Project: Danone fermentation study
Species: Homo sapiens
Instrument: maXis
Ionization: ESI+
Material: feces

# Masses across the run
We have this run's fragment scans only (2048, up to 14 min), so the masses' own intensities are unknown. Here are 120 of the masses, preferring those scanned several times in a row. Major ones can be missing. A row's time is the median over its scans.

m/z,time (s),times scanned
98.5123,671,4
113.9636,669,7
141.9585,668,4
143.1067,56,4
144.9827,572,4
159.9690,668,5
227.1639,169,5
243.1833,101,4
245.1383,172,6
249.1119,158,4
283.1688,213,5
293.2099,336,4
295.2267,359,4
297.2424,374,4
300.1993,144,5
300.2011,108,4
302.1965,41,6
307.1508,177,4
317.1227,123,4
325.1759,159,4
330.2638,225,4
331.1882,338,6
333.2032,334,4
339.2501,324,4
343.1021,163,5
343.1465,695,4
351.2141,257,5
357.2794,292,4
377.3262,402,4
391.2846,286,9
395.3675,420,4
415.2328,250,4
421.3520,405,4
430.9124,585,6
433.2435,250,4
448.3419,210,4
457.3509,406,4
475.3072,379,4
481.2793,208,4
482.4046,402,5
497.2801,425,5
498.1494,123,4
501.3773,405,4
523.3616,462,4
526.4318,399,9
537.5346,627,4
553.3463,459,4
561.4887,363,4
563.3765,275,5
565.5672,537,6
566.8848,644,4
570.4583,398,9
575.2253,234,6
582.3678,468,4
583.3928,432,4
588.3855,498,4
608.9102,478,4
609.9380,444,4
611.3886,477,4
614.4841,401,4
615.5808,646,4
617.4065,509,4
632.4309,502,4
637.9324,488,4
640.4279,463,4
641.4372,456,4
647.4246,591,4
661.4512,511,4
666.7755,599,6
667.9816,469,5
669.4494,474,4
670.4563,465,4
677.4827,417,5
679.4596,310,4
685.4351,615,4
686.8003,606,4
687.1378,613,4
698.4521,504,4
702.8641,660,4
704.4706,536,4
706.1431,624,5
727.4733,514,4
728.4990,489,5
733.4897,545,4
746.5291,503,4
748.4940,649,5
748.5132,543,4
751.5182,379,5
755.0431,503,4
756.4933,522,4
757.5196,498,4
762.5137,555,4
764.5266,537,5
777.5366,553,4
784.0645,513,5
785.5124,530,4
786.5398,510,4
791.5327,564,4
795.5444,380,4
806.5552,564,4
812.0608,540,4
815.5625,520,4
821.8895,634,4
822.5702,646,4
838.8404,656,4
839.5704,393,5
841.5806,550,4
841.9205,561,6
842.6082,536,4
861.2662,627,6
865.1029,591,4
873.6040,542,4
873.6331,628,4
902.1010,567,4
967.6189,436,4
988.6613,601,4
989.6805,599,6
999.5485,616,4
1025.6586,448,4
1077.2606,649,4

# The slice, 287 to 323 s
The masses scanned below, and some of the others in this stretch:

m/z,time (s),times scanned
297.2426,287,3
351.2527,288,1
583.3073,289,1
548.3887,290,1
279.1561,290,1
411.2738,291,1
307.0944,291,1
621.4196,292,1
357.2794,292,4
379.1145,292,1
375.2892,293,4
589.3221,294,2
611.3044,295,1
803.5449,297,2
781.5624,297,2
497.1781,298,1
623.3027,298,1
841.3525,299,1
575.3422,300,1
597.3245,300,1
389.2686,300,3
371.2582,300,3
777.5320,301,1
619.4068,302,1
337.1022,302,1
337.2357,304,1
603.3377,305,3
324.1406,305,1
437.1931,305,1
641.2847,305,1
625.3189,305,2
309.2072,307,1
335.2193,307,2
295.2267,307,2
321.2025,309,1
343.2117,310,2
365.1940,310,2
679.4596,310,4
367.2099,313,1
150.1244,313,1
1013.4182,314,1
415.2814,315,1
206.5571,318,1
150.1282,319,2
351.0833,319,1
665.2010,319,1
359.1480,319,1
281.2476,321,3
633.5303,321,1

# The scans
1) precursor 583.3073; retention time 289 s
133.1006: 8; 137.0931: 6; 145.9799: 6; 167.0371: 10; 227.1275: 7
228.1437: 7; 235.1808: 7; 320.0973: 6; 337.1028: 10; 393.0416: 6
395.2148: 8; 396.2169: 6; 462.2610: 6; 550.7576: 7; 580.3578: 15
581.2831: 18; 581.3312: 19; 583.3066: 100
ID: Composition C28H48NaO11+; not identified further. This ion alone may not settle the call.

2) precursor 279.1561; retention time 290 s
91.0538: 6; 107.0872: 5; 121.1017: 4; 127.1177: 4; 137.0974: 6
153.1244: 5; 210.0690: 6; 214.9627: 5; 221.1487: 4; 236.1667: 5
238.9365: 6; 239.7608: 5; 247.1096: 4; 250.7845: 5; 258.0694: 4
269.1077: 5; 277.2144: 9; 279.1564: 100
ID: Tentative composition C14H24NaO4+. This scan alone may not settle the call.

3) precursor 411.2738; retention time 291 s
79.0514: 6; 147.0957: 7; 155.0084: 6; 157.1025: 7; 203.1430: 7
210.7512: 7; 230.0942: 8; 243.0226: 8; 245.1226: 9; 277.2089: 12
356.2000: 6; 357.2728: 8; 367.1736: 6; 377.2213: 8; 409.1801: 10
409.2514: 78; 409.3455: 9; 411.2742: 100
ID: Tentative composition C23H39O6+.

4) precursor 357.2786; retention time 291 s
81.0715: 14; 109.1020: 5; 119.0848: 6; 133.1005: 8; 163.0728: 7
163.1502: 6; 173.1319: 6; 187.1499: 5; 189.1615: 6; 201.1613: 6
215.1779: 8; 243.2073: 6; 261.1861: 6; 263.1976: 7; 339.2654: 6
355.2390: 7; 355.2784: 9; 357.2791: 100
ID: Composition C24H37O2+; not identified further.

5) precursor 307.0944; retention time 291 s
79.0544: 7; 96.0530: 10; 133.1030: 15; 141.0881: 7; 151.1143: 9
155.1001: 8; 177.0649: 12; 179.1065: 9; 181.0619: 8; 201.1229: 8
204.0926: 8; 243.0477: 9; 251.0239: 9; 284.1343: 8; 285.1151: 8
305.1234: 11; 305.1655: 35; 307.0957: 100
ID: Tentative composition C17H16NaO4+. This scan alone may not settle the call.

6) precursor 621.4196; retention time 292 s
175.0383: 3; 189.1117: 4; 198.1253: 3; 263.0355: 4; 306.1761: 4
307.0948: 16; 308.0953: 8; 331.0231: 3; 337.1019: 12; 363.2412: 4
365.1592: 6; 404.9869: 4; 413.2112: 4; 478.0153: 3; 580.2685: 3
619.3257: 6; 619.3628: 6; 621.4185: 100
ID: Tentative composition C30H62NaO11+. This ion alone may not settle the call.

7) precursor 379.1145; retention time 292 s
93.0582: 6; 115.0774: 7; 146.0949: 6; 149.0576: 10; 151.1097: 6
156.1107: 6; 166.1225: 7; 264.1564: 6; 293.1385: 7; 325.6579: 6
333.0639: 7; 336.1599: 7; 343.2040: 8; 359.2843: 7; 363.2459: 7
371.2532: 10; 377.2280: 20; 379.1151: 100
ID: Tentative composition C20H20NaO6+. This scan alone may not settle the call.

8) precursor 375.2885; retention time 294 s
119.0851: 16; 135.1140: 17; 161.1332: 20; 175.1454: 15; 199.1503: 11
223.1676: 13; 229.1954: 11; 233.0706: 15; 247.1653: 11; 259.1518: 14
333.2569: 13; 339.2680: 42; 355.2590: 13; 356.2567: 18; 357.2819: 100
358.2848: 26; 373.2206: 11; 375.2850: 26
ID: Composition C24H39O3+; not identified further.

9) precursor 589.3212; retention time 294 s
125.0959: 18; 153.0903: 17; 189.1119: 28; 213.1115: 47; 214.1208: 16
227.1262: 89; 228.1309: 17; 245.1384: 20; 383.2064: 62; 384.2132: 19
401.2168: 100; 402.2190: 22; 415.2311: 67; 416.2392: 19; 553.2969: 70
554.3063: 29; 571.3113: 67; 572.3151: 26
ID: Tentative composition C29H49O12+.
Peak assignments: 125.0959 C8H13O+; 153.0903 C9H13O2+; 189.1119 C9H17O4+; 213.1115 C11H17O4+; 227.1262 C12H19O4+; 245.1384 C12H21O5+; 383.2064 C20H31O7+; 384.2132 C20H32O7+•; 401.2168 C20H33O8+ (C9H16O4 lost); 415.2311 C21H35O8+ (C8H14O4 lost); 416.2392 C21H36O8+•; 553.2969 C29H45O10+ (2 H2O lost); 554.3063 C29H46O10+•; 571.3113 C29H47O11+ (H2O lost)

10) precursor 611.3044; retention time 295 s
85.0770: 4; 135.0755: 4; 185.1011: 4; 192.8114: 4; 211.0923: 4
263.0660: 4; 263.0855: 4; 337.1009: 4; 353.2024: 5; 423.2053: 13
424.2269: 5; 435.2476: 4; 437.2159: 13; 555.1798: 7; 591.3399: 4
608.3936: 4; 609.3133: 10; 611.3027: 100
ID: Composition C29H48NaO12+; not identified further. This scan alone may not settle the call.

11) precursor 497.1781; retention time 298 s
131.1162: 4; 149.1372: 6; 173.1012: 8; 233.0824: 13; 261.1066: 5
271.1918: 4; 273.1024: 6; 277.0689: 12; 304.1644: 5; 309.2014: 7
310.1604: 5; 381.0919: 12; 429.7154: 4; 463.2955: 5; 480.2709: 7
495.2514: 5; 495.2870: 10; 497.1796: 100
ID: Tentative composition C25H30NaO9+. This scan alone may not settle the call.

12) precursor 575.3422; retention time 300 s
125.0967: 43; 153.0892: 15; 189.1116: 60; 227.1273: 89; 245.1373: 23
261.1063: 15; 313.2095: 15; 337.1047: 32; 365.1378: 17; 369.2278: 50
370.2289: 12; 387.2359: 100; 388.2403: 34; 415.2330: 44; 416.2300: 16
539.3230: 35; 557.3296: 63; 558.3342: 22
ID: Tentative composition C29H51O11+.
Peak assignments: 125.0967 C8H13O+; 189.1116 C9H17O4+; 227.1273 C12H19O4+; 245.1373 C12H21O5+; 369.2278 C20H33O6+; 387.2359 C20H35O7+ (C9H16O4 lost); 415.2330 C21H35O8+ (C8H16O3 lost); 539.3230 C29H47O9+ (2 H2O lost); 557.3296 C29H49O10+ (H2O lost)

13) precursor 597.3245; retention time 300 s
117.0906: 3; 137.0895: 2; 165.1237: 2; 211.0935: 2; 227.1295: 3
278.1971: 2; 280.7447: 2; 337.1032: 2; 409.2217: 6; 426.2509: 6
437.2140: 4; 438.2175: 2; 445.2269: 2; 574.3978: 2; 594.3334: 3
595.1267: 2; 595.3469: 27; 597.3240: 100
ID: Composition C29H50NaO11+; not identified further. This scan alone may not settle the call.

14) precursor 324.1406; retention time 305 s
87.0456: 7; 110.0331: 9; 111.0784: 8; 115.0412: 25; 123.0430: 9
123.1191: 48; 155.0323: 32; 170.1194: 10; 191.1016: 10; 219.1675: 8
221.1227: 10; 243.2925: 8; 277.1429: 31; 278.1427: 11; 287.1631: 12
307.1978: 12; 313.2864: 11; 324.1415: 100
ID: Composition C14H23NNaO6+; not identified further. This scan alone may not settle the call.

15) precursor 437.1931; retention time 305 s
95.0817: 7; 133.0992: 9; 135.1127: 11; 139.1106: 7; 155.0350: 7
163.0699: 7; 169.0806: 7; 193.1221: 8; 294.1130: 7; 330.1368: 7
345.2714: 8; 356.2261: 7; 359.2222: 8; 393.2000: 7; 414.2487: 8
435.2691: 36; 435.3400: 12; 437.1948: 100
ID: Tentative composition C24H30NaO6+. This scan alone may not settle the call.

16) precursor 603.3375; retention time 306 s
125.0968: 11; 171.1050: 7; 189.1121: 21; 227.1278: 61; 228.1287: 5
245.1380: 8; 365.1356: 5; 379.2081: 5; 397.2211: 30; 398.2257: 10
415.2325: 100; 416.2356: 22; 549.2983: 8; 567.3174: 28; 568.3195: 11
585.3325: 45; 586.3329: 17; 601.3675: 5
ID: Tentative composition C30H51O12+.
Peak assignments: 125.0968 C8H13O+; 189.1121 C9H17O4+; 227.1278 C12H19O4+; 245.1380 C12H21O5+; 397.2211 C21H33O7+; 415.2325 C21H35O8+ (C9H16O4 lost); 567.3174 C30H47O10+ (2 H2O lost)

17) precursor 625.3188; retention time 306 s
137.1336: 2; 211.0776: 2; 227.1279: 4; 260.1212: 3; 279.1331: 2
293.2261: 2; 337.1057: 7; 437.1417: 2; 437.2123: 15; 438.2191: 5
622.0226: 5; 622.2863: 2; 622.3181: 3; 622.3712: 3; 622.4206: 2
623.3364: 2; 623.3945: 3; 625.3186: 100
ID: Tentative composition C30H50NaO12+. This scan alone may not settle the call.

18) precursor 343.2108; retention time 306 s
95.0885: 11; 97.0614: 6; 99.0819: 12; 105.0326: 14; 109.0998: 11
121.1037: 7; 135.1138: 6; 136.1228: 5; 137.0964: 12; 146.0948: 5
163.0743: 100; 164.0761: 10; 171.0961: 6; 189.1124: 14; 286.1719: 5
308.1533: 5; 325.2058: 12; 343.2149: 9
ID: Tentative composition C18H31O6+.
Candidates for C18H30O6 [M+H]+, with the chance of each: COC1COC(=O)CCCC(C)C(OC)COC(=O)CC=CC1C: 0.24; other: 0.76
Peak assignments: 105.0326 C7H5O+; 137.0964 C9H13O+; 163.0743 C10H11O2+; 189.1124 C9H17O4+ (C9H14O2 lost); 343.2149 C18H31O6+ (precursor)

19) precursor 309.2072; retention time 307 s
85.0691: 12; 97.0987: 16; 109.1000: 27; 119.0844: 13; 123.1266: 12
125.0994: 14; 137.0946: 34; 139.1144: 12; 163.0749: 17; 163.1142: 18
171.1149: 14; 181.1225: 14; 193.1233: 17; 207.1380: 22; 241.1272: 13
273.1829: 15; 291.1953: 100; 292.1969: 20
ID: Tentative composition C18H29O4+. This scan alone may not settle the call.

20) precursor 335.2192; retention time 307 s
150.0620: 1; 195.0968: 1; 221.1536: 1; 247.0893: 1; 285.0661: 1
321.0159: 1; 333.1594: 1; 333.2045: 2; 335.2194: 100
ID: Composition C18H32NaO4+; not identified further.

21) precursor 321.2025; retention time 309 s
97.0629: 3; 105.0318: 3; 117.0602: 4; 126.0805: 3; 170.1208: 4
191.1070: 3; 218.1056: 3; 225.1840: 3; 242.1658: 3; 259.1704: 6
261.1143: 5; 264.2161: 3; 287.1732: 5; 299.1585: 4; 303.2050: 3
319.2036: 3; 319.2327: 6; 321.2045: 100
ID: Tentative composition C17H30NaO4+. This ion alone may not settle the call.

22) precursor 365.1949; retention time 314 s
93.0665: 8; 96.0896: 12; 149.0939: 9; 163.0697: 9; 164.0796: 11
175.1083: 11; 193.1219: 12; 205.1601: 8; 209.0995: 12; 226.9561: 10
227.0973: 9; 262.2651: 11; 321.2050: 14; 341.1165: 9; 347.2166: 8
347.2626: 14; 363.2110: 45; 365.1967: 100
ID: Tentative composition C18H30NaO6+. This ion alone may not settle the call.

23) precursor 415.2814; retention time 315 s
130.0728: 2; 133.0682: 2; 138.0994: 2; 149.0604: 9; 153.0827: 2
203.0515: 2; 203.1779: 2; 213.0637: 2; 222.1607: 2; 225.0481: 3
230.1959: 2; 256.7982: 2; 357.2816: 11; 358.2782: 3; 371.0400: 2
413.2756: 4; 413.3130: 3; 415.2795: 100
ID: Tentative composition C24H40NaO4+.

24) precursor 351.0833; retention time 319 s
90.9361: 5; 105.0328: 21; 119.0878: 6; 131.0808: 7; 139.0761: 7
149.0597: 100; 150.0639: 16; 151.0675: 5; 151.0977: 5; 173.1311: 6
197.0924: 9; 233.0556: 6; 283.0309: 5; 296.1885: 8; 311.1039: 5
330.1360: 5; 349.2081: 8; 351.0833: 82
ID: Tentative composition C18H16NaO6+. This scan alone may not settle the call.
Peak assignments: 105.0328 C7H5O+; 139.0761 C8H11O2+; 149.0597 C9H9O2+; 233.0556 C14H10NaO2+ (C4H6O4 lost); 351.0833 C18H16NaO6+ (precursor)

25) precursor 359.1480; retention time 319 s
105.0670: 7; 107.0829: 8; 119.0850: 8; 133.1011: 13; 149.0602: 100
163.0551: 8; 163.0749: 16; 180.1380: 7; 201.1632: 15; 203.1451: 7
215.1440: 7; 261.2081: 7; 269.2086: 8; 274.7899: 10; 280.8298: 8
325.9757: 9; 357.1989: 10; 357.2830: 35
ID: Tentative composition C20H23O6+.
Candidates for C20H22O6 [M+H]+, with the chance of each: Triethylene glycol dibenzoate, O=C(OCCOCCOCCOC(=O)c1ccccc1)c1ccccc1: 0.43; other: 0.57
Peak assignments: 119.0850 C9H11+; 133.1011 C10H13+; 149.0602 C9H9O2+; 163.0749 C10H11O2+ (C10H12O4 lost); 215.1440 C15H19O+ (C5H4O5 lost)

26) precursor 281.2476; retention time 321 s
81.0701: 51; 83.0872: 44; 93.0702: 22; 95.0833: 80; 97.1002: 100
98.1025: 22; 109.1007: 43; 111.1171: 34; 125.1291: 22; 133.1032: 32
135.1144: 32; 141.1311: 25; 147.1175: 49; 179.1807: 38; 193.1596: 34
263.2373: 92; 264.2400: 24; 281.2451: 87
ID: Precursor loses H2O to 263.2373. Small ions: 111.1171 C8H15+, 109.1007 C8H13+, 97.1002 C7H13+, 93.0702 C7H9+, 81.0701 C6H9+.

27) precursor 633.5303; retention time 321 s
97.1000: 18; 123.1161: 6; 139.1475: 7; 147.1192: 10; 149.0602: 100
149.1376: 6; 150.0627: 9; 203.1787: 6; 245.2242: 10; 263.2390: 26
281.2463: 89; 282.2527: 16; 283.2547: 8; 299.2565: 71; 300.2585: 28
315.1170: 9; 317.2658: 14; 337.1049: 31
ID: Tentative composition C36H73O8+.
Peak assignments: 123.1161 C9H15+; 139.1475 C10H19+; 149.0602 C9H9O2+; 203.1787 C15H23+; 281.2463 C18H33O2+; 299.2565 C18H35O3+

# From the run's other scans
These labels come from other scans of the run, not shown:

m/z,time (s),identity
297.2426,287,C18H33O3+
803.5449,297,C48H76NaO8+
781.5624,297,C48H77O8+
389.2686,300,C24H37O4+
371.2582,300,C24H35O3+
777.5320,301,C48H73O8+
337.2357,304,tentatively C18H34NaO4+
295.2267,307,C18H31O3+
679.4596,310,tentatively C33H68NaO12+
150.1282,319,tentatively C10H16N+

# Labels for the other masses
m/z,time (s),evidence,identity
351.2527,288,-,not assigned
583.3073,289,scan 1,probably C28H48NaO11+
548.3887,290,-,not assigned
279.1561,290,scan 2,tentatively C14H24NaO4+
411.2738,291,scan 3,tentatively C23H39O6+
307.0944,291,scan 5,tentatively C17H16NaO4+
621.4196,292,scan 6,tentatively C30H62NaO11+
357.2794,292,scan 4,probably C24H37O2+
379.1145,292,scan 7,tentatively C20H20NaO6+
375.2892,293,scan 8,probably C24H39O3+
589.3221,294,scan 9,tentatively C29H49O12+
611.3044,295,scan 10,probably C29H48NaO12+
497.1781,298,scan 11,tentatively C25H30NaO9+
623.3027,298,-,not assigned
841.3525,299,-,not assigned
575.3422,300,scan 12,tentatively C29H51O11+
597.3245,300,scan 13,probably C29H50NaO11+
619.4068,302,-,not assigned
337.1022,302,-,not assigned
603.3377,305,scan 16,tentatively C30H51O12+
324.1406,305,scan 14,probably C14H23NNaO6+
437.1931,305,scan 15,tentatively C24H30NaO6+
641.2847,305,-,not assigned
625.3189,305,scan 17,tentatively C30H50NaO12+
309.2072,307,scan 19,tentatively C18H29O4+
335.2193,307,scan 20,probably C18H32NaO4+
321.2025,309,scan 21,tentatively C17H30NaO4+
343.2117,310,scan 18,tentatively C18H31O6+
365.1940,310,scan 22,tentatively C18H30NaO6+
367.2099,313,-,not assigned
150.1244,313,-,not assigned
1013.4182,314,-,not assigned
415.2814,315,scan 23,tentatively C24H40NaO4+
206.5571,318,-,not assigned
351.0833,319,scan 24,tentatively C18H16NaO6+
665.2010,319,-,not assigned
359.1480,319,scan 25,tentatively C20H23O6+
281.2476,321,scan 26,not assigned
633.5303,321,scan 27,tentatively C36H73O8+